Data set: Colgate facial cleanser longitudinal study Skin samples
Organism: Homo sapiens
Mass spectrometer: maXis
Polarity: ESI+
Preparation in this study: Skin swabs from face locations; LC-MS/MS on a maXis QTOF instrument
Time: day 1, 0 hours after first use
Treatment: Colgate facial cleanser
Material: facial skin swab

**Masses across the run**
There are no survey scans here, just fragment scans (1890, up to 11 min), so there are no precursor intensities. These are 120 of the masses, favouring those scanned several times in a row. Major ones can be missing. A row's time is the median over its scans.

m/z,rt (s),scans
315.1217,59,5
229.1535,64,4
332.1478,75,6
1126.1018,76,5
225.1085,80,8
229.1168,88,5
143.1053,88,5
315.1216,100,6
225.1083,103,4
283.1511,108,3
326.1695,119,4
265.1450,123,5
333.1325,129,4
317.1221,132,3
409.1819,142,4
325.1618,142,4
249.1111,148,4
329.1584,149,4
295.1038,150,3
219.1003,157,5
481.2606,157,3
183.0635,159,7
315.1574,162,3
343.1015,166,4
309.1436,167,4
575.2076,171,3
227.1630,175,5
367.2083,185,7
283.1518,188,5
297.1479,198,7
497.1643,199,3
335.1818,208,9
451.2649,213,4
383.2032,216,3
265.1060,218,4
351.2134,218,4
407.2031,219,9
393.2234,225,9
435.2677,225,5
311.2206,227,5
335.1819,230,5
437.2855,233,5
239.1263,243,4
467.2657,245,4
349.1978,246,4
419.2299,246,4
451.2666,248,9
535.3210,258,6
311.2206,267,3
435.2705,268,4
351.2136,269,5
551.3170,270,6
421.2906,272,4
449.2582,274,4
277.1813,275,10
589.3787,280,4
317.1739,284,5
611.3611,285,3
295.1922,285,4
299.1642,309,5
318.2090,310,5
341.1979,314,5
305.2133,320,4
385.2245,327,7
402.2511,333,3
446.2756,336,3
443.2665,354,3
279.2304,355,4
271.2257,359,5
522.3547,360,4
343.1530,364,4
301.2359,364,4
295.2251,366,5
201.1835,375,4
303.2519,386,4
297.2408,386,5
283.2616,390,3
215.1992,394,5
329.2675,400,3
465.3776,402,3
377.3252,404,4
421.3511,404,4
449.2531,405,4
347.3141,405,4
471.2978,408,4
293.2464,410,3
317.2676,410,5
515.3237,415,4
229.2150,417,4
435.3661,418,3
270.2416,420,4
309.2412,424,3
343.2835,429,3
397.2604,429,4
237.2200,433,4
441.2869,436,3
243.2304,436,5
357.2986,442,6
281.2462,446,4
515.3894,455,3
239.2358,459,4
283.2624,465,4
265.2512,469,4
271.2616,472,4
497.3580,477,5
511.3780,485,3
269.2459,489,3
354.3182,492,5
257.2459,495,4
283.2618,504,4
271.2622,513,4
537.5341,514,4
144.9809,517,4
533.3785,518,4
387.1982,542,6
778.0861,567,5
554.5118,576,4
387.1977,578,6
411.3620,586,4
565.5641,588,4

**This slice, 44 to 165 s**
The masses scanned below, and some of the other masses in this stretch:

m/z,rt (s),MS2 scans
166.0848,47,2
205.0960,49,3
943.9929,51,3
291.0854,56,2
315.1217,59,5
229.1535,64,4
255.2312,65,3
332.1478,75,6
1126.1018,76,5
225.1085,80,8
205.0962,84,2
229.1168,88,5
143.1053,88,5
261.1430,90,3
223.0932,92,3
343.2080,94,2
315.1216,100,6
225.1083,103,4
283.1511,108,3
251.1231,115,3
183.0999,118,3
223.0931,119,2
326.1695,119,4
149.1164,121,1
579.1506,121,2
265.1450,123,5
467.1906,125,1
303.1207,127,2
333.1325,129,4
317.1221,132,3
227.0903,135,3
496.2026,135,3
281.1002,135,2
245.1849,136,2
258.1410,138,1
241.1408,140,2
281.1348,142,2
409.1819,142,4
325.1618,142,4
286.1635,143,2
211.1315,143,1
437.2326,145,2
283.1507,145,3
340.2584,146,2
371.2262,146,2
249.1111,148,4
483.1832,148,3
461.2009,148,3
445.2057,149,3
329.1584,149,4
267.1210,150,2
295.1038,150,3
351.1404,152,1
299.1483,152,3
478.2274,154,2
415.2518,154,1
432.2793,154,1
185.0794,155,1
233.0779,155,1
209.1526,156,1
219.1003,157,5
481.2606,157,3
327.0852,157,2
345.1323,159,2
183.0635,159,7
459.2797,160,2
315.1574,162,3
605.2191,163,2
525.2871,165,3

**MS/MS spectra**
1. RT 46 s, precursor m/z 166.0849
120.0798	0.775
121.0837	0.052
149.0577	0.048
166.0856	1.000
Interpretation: Best structure, with high confidence: Phenylalanine, NC(Cc1ccccc1)C(=O)O (C9H11NO2, [M+H]+). Class: Carboxylic acids and derivatives.
Candidates for C9H11NO2 [M+H]+, with the chance of each: Phenylalanine, NC(Cc1ccccc1)C(=O)O 93%; none of these 7%
Peak assignments: m/z 120.0798 C8H10N+ phenylalanine immonium; m/z 166.0856 precursor

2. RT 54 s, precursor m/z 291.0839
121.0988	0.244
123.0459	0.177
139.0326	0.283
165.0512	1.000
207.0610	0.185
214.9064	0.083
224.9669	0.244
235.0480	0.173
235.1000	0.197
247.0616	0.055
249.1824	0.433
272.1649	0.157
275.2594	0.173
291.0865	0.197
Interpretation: Ion formula C15H15O6+; adduct and structure open. This scan alone may not settle the call. Much of the strong signal is not assigned to this ion.

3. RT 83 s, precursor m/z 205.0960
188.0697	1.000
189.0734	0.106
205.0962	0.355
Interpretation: Ion formula C11H13N2O2+; adduct and structure open. Class: Indoles and derivatives.
Peak assignments: m/z 188.0697 C11H10NO2+ (NH3 lost); m/z 205.0962 precursor

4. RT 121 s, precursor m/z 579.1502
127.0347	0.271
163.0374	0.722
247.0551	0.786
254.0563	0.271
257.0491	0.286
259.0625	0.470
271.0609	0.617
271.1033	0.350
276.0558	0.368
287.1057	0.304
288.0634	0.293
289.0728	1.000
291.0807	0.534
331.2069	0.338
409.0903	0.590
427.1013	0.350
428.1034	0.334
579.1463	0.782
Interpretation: Best ion formula, uncertain: C30H27O12+.
Peak assignments: m/z 163.0374 C9H7O3+; m/z 257.0491 C7H13O10+; m/z 271.0609 C15H11O5+; m/z 287.1057 C20H15O2+; m/z 409.0903 C22H17O8+; m/z 427.1013 C22H19O9+; m/z 579.1463 precursor

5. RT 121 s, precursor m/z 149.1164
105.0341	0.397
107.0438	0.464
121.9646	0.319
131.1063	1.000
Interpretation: Ion C7H17O3+, likely [M+H]+ of C7H16O3; structure open.

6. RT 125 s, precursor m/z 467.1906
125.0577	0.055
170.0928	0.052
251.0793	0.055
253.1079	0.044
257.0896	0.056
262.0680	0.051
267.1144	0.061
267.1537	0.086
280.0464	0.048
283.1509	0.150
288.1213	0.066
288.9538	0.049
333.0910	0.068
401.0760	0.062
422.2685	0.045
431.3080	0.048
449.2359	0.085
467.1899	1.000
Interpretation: Best ion formula, uncertain: C21H32NaO10+. Another ion of the same compound would help confirm this.

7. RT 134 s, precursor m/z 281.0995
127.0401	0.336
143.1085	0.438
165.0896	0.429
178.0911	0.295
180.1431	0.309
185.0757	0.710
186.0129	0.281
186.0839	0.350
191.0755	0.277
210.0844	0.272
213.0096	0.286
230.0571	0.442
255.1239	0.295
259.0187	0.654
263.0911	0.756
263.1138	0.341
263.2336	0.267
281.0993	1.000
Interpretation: Best ion formula, uncertain: C14H17O6+. This scan alone may not settle the call.

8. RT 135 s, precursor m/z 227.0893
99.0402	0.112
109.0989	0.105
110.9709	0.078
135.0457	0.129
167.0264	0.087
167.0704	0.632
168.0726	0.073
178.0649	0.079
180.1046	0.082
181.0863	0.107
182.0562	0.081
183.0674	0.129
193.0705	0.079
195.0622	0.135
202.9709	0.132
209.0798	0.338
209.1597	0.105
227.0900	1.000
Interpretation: Ion formula C11H15O5+; adduct and structure open. This scan alone may not settle the call.

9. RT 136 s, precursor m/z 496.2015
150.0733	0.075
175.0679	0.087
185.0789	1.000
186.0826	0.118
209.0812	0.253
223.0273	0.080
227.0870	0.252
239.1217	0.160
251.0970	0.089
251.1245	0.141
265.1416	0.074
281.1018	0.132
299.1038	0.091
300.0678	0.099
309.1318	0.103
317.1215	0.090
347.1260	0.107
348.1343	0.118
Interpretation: Tentatively Kelampayoside A, COc1cc(OC2OC(COC3OCC(O)(CO)C3O)C(O)C(O)C2O)cc(OC)c1OC or a related isomer (C20H30O13, [M+NH4]+).
Candidates for C20H30O13 [M+NH4]+, with the chance of each: Kelampayoside A, COc1cc(OC2OC(COC3OCC(O)(CO)C3O)C(O)C(O)C2O)cc(OC)c1OC 9%; COc1cc(OC2OC(COC3OCC(O)C(O)C3O)C(O)C(O)C2O)cc(OC)c1OC 3%; none of these 88%
Peak assignments: m/z 185.0789 C9H13O4+; m/z 209.0812 C11H13O4+; m/z 265.1416 C15H21O4+; m/z 317.1215 C14H21O8+

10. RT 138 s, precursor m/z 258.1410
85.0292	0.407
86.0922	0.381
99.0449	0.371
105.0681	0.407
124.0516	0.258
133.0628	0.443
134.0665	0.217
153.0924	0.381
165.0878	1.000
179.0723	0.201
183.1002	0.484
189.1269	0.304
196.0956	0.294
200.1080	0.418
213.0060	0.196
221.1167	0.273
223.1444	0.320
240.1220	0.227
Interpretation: Best ion formula, uncertain: C13H21O5+. What was isolated is the M+1 isotope of that ion.

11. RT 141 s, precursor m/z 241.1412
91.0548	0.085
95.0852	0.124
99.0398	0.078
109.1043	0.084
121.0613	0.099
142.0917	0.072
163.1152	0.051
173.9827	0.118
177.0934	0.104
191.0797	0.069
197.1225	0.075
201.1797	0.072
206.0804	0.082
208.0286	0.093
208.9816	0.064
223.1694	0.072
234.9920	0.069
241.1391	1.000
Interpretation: Fragments with one fitting formula: 95.0852 C7H11+. Formula: undetermined. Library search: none.

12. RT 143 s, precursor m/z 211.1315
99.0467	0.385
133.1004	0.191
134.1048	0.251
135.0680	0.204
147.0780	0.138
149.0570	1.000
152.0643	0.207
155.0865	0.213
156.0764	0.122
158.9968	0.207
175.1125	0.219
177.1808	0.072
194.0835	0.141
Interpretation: Ion formula C12H19O3+; adduct and structure open. This scan alone may not settle the call. Much of the strong signal is not assigned to this ion.

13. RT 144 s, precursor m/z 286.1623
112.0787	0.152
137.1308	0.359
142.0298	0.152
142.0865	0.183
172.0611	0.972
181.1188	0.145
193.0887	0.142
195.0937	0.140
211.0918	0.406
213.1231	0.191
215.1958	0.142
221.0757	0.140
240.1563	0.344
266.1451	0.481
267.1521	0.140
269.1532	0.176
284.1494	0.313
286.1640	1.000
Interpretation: Neutral losses: CH2O2 to 240.1563. Formula: undetermined. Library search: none.

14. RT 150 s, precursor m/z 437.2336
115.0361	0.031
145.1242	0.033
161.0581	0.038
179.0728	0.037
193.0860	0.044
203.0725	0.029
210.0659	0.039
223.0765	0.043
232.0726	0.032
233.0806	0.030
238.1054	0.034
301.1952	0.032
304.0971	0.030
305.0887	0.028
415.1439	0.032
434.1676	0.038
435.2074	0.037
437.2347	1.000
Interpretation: Best ion formula, uncertain: C18H38NaO10+. Another ion of the same compound would help confirm this.

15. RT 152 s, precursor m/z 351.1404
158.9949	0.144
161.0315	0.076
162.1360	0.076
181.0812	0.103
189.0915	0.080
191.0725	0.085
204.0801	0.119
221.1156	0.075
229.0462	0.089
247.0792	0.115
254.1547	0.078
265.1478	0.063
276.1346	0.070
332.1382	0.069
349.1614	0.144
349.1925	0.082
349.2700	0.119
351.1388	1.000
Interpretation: Best ion formula, uncertain: C16H24NaO7+. Another ion of the same compound would help confirm this.

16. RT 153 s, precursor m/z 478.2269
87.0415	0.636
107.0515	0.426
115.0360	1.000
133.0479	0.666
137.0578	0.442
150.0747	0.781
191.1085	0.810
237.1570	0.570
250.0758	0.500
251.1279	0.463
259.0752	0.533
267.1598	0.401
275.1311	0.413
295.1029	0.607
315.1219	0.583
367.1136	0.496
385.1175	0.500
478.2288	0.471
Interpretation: Best ion formula, uncertain: C21H36NO11+.
Peak assignments: m/z 133.0479 C5H9O4+; m/z 150.0747 C5H12NO4+; m/z 251.1279 C14H19O4+; m/z 259.0752 C18H11O2+; m/z 267.1598 C15H23O4+; m/z 295.1029 C11H19O9+; m/z 315.1219 C18H19O5+; m/z 478.2288 precursor

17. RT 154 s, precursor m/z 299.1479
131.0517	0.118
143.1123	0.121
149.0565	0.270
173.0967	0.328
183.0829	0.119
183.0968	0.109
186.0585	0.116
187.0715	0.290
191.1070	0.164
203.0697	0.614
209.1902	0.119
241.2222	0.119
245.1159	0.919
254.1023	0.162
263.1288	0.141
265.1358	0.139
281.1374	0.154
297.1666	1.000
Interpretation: Best ion formula, uncertain: C15H23O6+. This scan alone may not settle the call.

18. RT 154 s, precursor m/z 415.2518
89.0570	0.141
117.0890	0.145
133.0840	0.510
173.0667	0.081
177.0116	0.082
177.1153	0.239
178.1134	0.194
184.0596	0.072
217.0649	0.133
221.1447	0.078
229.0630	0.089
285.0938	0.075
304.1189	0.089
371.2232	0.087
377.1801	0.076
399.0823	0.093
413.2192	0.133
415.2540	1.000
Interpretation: Ion formula C18H39O10+; adduct and structure open. Much of the strong signal is not assigned to this ion.

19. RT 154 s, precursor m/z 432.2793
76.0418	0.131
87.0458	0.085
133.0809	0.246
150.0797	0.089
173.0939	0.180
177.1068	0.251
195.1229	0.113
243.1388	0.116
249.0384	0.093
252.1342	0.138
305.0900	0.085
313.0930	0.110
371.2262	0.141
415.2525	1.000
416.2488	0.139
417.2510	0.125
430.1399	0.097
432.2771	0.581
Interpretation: Best ion formula, uncertain: C18H42NO10+. Another ion of the same compound would help confirm this.
Peak assignments: m/z 195.1229 C8H19O5+; m/z 371.2262 C16H35O9+ (C2H7NO lost); m/z 415.2525 C18H39O10+ (NH3 lost); m/z 416.2488 C17H38NO10+ (CH4 lost); m/z 432.2771 precursor

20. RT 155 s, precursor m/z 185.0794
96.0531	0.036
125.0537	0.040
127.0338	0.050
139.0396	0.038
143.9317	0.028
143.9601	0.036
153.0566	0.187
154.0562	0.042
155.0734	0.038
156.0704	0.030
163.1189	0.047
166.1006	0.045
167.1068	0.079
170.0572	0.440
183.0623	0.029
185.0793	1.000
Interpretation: Ion C9H13O4+, likely [M+H]+ of C9H12O4; structure open. This scan alone may not settle the call.
Candidates for C9H12O4 [M+H]+, with the chance of each: ubiquinol-0, COc1c(O)cc(C)c(O)c1OC 16%; 2,3,5-trimethoxyphenol, COc1cc(O)c(OC)c(OC)c1 7%; 2,4,5-trimethoxyphenol, COc1cc(OC)c(OC)cc1O 4%; 3,4,5-Trimethoxyphenol, COc1cc(O)cc(OC)c1OC 3%; none of these 70%
Peak assignments: m/z 139.0396 C7H7O3+ (C2H6O lost); m/z 185.0793 precursor

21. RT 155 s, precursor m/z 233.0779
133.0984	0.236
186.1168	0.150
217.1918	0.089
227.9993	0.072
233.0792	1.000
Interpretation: Ion C11H14NaO4+, likely [M+Na]+ of C11H14O4; structure open.

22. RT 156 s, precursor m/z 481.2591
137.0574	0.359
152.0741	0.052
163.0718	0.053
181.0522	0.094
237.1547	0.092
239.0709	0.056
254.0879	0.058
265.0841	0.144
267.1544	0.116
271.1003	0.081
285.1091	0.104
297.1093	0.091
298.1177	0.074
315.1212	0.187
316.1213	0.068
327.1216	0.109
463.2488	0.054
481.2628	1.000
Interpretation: Best ion formula, uncertain: C20H42NaO11+. Another ion of the same compound would help confirm this.

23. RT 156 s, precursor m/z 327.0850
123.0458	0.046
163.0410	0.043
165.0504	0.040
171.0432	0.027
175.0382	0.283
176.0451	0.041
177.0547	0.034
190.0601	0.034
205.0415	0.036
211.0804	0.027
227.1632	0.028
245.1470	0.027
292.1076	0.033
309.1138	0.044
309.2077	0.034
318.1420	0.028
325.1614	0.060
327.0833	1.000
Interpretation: Best ion formula, uncertain: C18H15O6+.

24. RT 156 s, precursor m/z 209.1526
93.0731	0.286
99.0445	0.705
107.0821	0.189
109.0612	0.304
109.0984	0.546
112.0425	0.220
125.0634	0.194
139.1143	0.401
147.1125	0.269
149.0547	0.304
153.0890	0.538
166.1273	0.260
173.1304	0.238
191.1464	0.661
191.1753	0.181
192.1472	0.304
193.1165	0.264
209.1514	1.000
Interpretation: Ion formula C13H21O2+; adduct and structure open. Much of the strong signal is not assigned to this ion.

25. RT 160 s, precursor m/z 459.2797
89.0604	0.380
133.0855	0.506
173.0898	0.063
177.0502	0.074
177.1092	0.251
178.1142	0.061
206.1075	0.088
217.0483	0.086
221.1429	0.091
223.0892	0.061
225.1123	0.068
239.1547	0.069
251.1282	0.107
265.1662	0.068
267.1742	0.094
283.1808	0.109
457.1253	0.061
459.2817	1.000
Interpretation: [M+H]+ of C20H42O11, probably decaethylene glycol, OCCOCCOCCOCCOCCOCCOCCOCCOCCOCCO.

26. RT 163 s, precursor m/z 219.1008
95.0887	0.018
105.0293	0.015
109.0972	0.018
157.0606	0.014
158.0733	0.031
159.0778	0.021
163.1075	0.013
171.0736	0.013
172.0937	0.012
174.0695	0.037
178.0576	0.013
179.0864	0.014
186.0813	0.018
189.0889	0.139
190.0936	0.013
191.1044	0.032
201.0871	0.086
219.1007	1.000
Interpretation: Ion formula C13H15O3+; adduct and structure open. This scan alone may not settle the call.

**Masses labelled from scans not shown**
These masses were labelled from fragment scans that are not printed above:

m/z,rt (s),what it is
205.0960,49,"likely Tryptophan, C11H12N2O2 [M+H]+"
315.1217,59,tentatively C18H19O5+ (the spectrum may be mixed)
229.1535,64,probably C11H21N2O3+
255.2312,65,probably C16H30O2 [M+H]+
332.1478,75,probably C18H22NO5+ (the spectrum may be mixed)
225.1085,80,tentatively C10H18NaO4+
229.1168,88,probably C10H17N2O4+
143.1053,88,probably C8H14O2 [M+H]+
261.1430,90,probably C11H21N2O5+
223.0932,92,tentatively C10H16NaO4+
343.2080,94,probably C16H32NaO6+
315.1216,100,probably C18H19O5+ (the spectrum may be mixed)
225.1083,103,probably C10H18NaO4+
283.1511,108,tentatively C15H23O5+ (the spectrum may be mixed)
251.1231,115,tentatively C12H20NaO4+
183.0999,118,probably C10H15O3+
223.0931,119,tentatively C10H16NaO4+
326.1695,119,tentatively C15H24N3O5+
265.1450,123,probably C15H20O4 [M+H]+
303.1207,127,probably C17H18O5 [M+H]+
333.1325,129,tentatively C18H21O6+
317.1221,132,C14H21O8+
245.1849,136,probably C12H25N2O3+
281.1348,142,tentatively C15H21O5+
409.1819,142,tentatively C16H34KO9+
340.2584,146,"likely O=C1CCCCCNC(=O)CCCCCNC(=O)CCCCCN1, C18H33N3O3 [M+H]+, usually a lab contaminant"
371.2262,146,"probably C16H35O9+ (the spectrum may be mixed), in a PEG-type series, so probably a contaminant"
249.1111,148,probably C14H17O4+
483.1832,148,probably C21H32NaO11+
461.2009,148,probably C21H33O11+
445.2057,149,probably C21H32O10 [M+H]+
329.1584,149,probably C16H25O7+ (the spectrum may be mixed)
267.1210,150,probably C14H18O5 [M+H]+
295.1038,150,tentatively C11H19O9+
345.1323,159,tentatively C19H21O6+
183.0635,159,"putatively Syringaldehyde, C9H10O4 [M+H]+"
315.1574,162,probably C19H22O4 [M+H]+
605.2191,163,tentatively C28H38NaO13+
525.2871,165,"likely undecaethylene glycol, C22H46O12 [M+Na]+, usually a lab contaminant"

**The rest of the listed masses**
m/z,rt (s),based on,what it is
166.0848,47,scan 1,"Phenylalanine, C9H11NO2 [M+H]+"
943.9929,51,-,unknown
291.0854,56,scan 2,probably C15H15O6+ (the spectrum may be mixed)
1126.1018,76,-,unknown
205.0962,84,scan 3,C11H13N2O2+
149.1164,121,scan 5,probably C7H16O3 [M+H]+
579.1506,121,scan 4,tentatively C30H27O12+
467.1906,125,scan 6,tentatively C21H32NaO10+
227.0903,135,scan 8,probably C11H15O5+
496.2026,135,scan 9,"tentatively Kelampayoside A or an isomer, C20H30O13 [M+NH4]+"
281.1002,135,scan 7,tentatively C14H17O6+
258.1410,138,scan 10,perhaps an isotope peak of C13H21O5+
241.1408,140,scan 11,unknown
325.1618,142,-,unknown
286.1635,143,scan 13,unknown
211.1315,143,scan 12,probably C12H19O3+ (the spectrum may be mixed)
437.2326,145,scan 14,tentatively C18H38NaO10+
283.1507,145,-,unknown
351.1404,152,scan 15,tentatively C16H24NaO7+
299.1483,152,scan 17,tentatively C15H23O6+
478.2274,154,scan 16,tentatively C21H36NO11+
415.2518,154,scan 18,"probably C18H39O10+ (the spectrum may be mixed), in a PEG-type series, so probably a contaminant"
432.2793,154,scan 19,tentatively C18H42NO10+
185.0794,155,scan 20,probably C9H12O4 [M+H]+
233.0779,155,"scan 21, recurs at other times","probably C11H14O4 [M+Na]+ (perhaps background, or a peak's tail)"
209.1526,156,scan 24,probably C13H21O2+ (the spectrum may be mixed)
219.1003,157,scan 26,"probably C13H15O3+, in a PEG-type series, so probably a contaminant"
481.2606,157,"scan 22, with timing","probably [M+Na]+ of the molecule that gives 459.2797 (likely decaethylene glycol), usually a lab contaminant"
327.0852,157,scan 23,tentatively C18H15O6+
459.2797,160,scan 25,"likely decaethylene glycol, C20H42O11 [M+H]+, usually a lab contaminant"

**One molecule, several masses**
- At 160 s, 2 masses probably come from one molecule, likely decaethylene glycol (C20H42O11), usually a lab contaminant: 459.2797 [M+H]+ and 481.2606 [M+Na]+.